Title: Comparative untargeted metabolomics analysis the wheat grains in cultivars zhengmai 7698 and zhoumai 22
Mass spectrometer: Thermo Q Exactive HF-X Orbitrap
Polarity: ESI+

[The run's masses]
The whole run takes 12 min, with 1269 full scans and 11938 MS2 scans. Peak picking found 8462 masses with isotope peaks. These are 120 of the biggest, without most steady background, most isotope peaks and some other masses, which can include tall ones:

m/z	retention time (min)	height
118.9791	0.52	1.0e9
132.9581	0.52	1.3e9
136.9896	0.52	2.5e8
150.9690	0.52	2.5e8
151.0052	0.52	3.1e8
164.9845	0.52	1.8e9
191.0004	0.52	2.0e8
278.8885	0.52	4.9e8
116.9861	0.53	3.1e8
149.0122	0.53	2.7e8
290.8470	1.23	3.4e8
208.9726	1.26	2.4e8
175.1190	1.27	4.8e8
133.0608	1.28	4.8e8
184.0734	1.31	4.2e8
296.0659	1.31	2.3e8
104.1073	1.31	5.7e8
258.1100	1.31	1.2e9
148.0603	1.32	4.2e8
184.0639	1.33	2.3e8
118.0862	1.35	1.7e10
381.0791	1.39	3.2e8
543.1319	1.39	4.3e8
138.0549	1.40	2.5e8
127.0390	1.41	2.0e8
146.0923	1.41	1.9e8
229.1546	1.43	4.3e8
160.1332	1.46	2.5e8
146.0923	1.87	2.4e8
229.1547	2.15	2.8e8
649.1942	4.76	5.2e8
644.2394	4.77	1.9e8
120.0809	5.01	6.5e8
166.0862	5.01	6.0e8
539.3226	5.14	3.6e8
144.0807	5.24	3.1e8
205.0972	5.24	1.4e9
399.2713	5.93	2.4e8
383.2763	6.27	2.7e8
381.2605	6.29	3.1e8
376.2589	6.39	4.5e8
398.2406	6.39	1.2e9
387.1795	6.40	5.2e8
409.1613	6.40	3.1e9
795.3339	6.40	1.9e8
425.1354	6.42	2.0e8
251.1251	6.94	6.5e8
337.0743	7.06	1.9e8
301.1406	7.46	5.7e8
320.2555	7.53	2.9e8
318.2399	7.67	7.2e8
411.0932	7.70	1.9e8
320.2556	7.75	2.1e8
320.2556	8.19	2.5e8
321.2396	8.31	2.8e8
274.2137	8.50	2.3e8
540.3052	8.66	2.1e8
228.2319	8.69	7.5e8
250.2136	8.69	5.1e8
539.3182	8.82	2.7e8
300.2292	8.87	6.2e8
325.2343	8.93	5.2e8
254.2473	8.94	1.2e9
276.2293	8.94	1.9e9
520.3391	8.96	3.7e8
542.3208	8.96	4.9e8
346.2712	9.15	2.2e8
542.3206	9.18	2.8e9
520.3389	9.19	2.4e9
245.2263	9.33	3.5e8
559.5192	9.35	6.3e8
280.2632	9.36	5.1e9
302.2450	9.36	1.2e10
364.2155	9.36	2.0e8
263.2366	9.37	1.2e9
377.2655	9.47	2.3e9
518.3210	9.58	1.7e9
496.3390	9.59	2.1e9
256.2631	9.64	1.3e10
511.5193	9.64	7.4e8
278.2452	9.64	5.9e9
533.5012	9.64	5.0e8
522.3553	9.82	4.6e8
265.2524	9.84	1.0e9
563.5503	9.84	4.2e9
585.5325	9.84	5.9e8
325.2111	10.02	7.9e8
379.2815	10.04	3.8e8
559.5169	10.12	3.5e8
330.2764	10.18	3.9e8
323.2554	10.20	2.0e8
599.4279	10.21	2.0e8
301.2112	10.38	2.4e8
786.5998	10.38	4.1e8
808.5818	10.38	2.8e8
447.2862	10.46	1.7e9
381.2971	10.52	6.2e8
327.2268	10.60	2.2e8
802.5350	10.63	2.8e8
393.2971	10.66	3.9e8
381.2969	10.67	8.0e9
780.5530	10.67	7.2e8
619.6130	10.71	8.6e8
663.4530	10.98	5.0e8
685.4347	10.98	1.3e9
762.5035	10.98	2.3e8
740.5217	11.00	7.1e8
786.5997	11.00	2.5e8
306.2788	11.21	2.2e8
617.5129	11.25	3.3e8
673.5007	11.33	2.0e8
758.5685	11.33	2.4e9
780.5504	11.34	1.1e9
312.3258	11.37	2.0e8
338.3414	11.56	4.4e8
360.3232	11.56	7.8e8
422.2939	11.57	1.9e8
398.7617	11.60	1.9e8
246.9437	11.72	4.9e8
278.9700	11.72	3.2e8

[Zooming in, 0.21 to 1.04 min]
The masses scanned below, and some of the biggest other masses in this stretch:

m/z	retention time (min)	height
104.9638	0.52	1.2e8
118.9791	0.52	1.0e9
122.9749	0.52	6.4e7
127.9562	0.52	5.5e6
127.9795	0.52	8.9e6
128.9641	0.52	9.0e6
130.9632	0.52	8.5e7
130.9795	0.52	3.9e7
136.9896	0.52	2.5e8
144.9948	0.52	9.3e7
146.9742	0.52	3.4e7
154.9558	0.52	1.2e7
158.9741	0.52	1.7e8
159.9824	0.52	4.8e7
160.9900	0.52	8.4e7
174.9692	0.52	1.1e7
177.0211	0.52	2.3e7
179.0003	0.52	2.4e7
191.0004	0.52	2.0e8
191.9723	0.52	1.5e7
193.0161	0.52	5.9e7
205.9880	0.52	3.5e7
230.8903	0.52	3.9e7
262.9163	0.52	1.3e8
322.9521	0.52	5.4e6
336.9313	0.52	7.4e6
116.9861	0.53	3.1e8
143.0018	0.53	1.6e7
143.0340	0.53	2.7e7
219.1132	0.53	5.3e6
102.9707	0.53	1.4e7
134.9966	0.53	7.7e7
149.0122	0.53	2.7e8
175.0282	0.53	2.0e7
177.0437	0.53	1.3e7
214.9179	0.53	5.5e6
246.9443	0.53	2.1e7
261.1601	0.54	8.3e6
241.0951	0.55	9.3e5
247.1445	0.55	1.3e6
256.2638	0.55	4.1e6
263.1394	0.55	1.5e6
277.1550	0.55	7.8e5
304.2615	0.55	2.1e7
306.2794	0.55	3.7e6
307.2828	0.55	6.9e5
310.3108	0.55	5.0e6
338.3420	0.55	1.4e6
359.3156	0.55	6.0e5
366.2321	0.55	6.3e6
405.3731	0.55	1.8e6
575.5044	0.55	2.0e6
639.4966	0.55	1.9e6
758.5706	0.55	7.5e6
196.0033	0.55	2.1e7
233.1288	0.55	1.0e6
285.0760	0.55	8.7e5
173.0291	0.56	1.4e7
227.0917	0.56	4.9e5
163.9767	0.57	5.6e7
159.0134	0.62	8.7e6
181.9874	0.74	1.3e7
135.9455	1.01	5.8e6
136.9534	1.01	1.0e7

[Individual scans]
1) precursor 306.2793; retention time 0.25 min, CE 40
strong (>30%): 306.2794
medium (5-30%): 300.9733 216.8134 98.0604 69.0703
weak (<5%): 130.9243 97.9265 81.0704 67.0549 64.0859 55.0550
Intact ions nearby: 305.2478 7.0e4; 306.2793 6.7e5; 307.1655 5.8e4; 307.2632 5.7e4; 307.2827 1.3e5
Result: Ion formula probably C20H36NO+.

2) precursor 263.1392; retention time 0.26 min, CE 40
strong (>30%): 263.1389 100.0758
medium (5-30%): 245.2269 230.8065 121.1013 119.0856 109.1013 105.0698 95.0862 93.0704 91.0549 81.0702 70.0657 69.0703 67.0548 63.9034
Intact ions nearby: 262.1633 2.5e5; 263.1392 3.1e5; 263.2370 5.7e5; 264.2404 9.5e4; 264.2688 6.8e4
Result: Ion C14H19N2O3+, likely [M+H]+ of C14H18N2O3; structure open. This scan alone may not settle the call. Confidence 0.72. The spectrum may be mixed.
Peaks: 67.0548 = C5H7+; 69.0703 = C5H9+; 70.0657 = C4H8N+; 81.0702 = C6H9+; 91.0549 = C7H7+; 93.0704 = C7H9+; 95.0862 = C7H11+; 100.0758 = C5H10NO+; 105.0698 = C8H9+; 109.1013 = C8H13+; 119.0856 = C9H11+; 121.1013 = C9H13+; 263.1389 = precursor

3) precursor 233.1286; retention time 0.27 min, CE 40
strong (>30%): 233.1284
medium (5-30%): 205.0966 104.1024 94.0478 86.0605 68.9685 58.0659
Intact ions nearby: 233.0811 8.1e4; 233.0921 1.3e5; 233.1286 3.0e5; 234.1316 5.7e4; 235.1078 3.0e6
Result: Ion formula C13H17N2O2+; adduct and structure open. Confidence 0.98.
Peaks: 58.0659 = C3H8N+; 86.0605 = C4H8NO+; 205.0966 = C11H13N2O2+; 233.1284 = precursor

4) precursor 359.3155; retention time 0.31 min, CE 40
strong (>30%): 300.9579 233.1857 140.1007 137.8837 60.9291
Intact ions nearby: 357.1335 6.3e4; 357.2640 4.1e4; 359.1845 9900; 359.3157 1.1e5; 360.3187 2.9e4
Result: Ion formula probably C21H43O4+. Much of the strong signal is not assigned to this ion.

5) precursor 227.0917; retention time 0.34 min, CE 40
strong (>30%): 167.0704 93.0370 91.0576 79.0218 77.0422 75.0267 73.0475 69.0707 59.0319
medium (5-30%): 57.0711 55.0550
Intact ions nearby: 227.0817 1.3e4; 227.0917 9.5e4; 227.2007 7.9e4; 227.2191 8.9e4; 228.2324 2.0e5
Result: Ion formula probably C11H15O5+. This ion alone may not settle the call. Much of the strong signal is not assigned to this ion. The spectrum may be mixed.

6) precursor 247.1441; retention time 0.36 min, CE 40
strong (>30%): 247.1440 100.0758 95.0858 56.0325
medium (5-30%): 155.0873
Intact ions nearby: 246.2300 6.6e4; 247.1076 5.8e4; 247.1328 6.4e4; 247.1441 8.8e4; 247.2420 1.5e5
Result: Ion formula probably C14H19N2O2+. Confidence 0.51. The spectrum may be mixed.
Peaks: 95.0858 = C7H11+; 100.0758 = C5H10NO+; 247.1440 = precursor

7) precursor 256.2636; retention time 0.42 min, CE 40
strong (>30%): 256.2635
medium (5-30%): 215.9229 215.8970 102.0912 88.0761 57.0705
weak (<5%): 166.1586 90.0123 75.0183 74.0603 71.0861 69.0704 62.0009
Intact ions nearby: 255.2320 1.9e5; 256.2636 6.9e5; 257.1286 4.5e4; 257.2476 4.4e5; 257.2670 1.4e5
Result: Ion C16H34NO+, likely [M+H]+ of C16H33NO; structure open.

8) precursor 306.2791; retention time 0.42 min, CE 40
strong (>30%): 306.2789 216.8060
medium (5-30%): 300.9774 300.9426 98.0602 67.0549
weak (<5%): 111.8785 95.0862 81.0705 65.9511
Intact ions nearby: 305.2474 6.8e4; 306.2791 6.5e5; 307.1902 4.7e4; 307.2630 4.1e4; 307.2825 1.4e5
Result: Ion formula probably C20H36NO+.

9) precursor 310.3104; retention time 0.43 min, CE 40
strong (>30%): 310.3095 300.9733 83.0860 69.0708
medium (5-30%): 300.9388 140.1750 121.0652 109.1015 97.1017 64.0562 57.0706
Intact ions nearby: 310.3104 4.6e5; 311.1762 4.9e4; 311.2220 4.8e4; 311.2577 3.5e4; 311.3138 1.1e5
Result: Ion formula probably C20H40NO+. Confidence 0.64.
Peaks: 57.0706 = C4H9+; 69.0708 = C5H9+; 83.0860 = C6H11+; 97.1017 = C7H13+; 109.1015 = C8H13+; 310.3095 = precursor

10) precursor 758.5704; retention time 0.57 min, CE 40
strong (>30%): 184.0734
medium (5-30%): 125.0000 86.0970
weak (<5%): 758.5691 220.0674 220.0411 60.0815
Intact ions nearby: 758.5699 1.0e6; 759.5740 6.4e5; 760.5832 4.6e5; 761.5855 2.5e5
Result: phosphatidylcholine; PC 34:2; C42H80NO8P; [M+H]+.
Peaks: 86.0970 = C5H12N+; 125.0000 = C2H6O4P+; 184.0734 = C5H15NO4P+; 758.5691 = precursor

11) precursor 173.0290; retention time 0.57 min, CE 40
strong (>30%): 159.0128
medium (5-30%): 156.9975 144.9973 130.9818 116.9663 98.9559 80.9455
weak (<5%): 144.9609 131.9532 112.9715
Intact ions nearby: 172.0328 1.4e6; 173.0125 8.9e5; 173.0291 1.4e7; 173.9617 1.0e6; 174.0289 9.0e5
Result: Reads as magnesium adduct ion (MgC4H6N4ONa+). Confidence 0.83.

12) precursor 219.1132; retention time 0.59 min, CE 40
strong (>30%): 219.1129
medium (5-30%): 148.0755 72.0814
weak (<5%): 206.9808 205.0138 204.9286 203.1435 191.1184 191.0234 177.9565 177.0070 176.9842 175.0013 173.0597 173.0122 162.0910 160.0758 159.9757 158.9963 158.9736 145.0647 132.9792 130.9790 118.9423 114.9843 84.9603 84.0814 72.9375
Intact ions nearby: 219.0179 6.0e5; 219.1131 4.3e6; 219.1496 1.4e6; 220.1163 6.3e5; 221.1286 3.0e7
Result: Likely N-Formylcytisine, O=CN1CC2CC(C1)c1cccc(=O)n1C2 or a close isomer (C12H14N2O2, [M+H]+). Confidence 0.75. The spectrum may be mixed.
Peaks: 72.0814 = C4H10N+; 84.0814 = C5H10N+; 145.0647 = C10H9O+; 148.0755 = C9H10NO+; 160.0758 = C10H10NO+; 162.0910 = C10H12NO+; 173.0597 = C11H9O2+; 191.1184 = C11H15N2O+; 219.1129 = precursor
Structure candidates for C12H14N2O2 [M+H]+, most likely first: N-Formylcytisine, O=CN1CC2CC(C1)c1cccc(=O)n1C2 49%; none of these 51%

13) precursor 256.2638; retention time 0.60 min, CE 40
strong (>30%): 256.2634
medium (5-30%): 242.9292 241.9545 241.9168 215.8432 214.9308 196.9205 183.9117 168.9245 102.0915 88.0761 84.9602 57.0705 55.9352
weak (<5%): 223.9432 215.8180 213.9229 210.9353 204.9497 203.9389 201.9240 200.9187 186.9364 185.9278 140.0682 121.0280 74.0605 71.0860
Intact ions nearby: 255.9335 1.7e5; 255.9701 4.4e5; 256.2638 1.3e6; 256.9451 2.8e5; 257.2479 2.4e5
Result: Ion formula probably C16H34NO+.

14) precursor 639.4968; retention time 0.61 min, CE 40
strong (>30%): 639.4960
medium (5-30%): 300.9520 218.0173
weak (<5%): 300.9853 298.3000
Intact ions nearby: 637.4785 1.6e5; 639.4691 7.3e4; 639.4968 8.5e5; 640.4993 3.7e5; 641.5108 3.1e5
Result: Ion formula probably C39H68NaO5+. This ion alone may not settle the call.

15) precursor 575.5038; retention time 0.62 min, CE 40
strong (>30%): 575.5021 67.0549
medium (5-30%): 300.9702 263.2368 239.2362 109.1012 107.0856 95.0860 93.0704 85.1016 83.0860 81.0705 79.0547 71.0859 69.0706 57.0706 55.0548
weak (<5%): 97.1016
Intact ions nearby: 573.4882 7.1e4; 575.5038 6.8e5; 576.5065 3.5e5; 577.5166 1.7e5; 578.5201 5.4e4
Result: Ion C37H67O4+, likely [M+H-H2O]+ of C37H68O5; structure open. Confidence 0.92. Class: Glycerolipids.
Peaks: 55.0548 = C4H7+; 57.0706 = C4H9+; 67.0549 = C5H7+; 69.0706 = C5H9+; 71.0859 = C5H11+; 79.0547 = C6H7+; 81.0705 = C6H9+; 83.0860 = C6H11+; 85.1016 = C6H13+; 93.0704 = C7H9+; 95.0860 = C7H11+; 97.1016 = C7H13+; 107.0856 = C8H11+; 109.1012 = C8H13+; 263.2368 = C18H31O+; 575.5021 = precursor

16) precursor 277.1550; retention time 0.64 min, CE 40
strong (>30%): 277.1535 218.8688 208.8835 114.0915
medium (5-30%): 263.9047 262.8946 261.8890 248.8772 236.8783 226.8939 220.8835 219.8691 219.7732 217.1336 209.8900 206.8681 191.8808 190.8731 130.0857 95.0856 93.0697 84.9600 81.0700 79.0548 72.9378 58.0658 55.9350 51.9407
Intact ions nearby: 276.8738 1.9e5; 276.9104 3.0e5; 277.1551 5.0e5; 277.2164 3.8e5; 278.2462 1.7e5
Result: Fragments with one fitting formula: 95.0856 C7H11+, 93.0697 C7H9+, 81.0700 C6H9+, 79.0548 C6H7+, 58.0658 C3H8N+. The spectrum may be mixed.

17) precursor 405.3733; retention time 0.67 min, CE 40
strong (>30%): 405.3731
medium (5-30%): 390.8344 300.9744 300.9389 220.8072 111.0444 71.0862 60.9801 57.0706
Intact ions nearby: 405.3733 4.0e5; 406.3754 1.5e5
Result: [M+H]+ of C27H48O2; a weak lead is 5-henicosylbenzene-1,3-diol, CCCCCCCCCCCCCCCCCCCCCc1cc(O)cc(O)c1 or something close to it. Confidence 0.57. Class: Phenols. This scan alone may not settle the call.
Peaks: 57.0706 = C4H9+; 71.0862 = C5H11+; 111.0444 = C6H7O2+; 405.3731 = precursor

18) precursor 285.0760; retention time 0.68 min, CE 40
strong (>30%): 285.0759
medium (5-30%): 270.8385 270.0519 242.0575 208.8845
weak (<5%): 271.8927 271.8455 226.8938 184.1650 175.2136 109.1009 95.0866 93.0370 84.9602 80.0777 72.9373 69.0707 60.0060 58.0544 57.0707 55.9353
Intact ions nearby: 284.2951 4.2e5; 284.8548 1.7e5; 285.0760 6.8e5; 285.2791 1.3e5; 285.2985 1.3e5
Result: Ion C16H13O5+, likely [M+H]+ of C16H12O5; structure open. Confidence 0.92. The spectrum may be mixed.
Peaks: 242.0575 = C14H10O4+•; 270.0519 = C15H10O5+•; 285.0759 = precursor
Structure candidates for C16H12O5 [M+H]+, most likely first: Genkwanin, COc1cc(O)c2c(=O)cc(-c3ccc(O)cc3)oc2c1 27%; Acacetin, COc1ccc(-c2cc(=O)c3c(O)cc(O)cc3o2)cc1 15%; Physcion, COc1cc(O)c2c(c1)C(=O)c1cc(C)cc(O)c1C2=O 8%; none of these 50%

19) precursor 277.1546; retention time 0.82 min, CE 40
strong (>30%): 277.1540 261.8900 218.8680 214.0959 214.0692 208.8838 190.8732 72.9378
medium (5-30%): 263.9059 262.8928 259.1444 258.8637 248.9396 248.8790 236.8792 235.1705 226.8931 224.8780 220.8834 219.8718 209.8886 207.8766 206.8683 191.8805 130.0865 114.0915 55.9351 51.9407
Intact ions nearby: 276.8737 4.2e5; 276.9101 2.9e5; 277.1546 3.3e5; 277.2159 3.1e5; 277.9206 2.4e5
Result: No annotation. The spectrum may be mixed.

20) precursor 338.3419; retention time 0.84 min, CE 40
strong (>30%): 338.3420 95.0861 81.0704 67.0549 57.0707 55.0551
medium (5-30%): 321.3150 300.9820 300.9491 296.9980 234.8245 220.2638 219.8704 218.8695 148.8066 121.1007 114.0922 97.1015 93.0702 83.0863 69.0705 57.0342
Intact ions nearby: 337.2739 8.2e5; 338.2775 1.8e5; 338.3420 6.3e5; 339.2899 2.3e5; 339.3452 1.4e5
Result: A weak lead: FA 22:1 amide, C22H43NO, [M+H]+. Confidence 0.69.
Peaks: 55.0551 = C4H7+; 57.0342 = C3H5O+; 57.0707 = C4H9+; 67.0549 = C5H7+; 69.0705 = C5H9+; 81.0704 = C6H9+; 83.0863 = C6H11+; 93.0702 = C7H9+; 95.0861 = C7H11+; 97.1015 = C7H13+; 114.0922 = C6H12NO+; 121.1007 = C9H13+; 321.3150 = C22H41O+; 338.3420 = precursor

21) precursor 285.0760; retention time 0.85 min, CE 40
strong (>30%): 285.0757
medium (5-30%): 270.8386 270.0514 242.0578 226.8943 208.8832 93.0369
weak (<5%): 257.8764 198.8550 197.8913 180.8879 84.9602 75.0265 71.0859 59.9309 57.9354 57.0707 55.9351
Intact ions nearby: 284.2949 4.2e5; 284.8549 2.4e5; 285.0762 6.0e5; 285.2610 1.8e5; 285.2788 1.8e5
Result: [M+H]+ of C16H12O5; a weak lead is Genkwanin, COc1cc(O)c2c(=O)cc(-c3ccc(O)cc3)oc2c1 or something close to it. The spectrum may be mixed.

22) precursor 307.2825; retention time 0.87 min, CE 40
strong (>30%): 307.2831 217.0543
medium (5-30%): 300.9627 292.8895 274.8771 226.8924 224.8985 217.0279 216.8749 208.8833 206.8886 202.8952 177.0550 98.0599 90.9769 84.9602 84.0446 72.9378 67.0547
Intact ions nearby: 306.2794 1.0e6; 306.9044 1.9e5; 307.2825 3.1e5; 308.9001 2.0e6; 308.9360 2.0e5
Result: Ion formula probably C20H36NO+. What was isolated is the M+1 isotope of that ion. The spectrum may be mixed.

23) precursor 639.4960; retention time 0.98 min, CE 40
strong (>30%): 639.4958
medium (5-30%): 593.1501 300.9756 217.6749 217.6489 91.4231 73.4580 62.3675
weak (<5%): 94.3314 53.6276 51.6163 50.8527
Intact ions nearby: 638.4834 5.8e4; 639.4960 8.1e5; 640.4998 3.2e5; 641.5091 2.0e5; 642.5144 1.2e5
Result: Ion formula probably C39H68NaO5+. This ion alone may not settle the call.

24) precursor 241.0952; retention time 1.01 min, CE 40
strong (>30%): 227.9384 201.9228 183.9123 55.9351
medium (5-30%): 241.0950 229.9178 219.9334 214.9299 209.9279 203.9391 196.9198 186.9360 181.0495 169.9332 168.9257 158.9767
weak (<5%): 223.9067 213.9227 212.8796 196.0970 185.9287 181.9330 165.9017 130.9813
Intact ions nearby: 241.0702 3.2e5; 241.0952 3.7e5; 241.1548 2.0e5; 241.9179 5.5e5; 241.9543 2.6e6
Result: This mass peaks at the same time as that of scan 12, and together they fit one molecule, C12H14N2O2, as [M+H]+ there and [M+Na]+ here. Going by this scan only: Likely inorganic or metal-containing ion. Confidence 0.80. The spectrum may be mixed.

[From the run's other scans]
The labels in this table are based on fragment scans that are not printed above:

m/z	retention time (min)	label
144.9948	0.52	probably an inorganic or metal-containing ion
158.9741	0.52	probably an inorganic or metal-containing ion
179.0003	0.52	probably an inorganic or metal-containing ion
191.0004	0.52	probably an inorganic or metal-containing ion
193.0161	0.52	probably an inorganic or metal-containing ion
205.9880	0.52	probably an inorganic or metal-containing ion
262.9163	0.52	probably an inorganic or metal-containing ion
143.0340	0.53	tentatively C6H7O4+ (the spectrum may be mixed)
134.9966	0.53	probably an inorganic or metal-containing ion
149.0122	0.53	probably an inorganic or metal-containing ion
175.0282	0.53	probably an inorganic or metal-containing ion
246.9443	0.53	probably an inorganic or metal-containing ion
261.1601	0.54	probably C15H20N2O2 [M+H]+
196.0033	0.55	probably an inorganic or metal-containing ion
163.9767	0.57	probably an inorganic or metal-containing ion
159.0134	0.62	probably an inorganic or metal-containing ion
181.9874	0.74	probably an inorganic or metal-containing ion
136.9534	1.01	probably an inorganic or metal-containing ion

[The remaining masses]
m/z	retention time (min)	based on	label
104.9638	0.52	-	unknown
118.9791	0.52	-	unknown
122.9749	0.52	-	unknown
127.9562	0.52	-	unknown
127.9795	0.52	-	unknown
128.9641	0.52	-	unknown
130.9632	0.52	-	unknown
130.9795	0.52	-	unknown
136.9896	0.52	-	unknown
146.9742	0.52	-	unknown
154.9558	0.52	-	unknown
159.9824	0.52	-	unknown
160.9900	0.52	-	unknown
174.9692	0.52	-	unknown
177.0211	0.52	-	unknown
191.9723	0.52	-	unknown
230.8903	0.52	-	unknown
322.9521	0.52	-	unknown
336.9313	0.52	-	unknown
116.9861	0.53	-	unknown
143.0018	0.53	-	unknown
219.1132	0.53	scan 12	likely N-Formylcytisine or an isomer, C12H14N2O2 [M+H]+ (the spectrum may be mixed)
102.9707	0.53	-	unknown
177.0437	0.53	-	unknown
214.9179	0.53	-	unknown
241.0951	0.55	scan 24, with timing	probably [M+Na]+ of the molecule that gives 219.1132 (likely N-Formylcytisine or an isomer)
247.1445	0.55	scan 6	tentatively C14H19N2O2+ (the spectrum may be mixed)
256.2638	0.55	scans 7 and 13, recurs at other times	probably C16H33NO [M+H]+ (perhaps background, or a peak's tail)
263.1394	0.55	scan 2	probably C14H18N2O3 [M+H]+ (the spectrum may be mixed)
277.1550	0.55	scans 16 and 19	unknown
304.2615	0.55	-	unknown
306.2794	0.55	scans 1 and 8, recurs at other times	tentatively C20H36NO+ (perhaps background, or a peak's tail)
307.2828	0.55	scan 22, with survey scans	probably an isotope peak of 306.2794
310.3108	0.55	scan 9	tentatively C20H40NO+
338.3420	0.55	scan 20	tentatively FA 22:1 amide, C22H43NO [M+H]+, usually a lab contaminant
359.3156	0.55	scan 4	tentatively C21H43O4+ (the spectrum may be mixed)
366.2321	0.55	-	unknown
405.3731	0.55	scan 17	tentatively 5-henicosylbenzene-1,3-diol or an isomer, C27H48O2 [M+H]+
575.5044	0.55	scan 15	probably C37H68O5 [M+H-H2O]+
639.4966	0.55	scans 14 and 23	tentatively C39H68NaO5+
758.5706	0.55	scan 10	PC 34:2, C42H80NO8P [M+H]+
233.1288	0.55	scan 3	C13H17N2O2+
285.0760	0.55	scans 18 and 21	tentatively Genkwanin or an isomer, C16H12O5 [M+H]+ (the spectrum may be mixed)
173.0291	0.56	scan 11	probably a magnesium adduct ion
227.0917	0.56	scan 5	tentatively C11H15O5+ (the spectrum may be mixed)
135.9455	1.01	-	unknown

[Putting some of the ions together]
- At 0.53 min, 2 masses probably come from one molecule, likely N-Formylcytisine or an isomer (C12H14N2O2): 219.1132 [M+H]+ and 241.0951 [M+Na]+.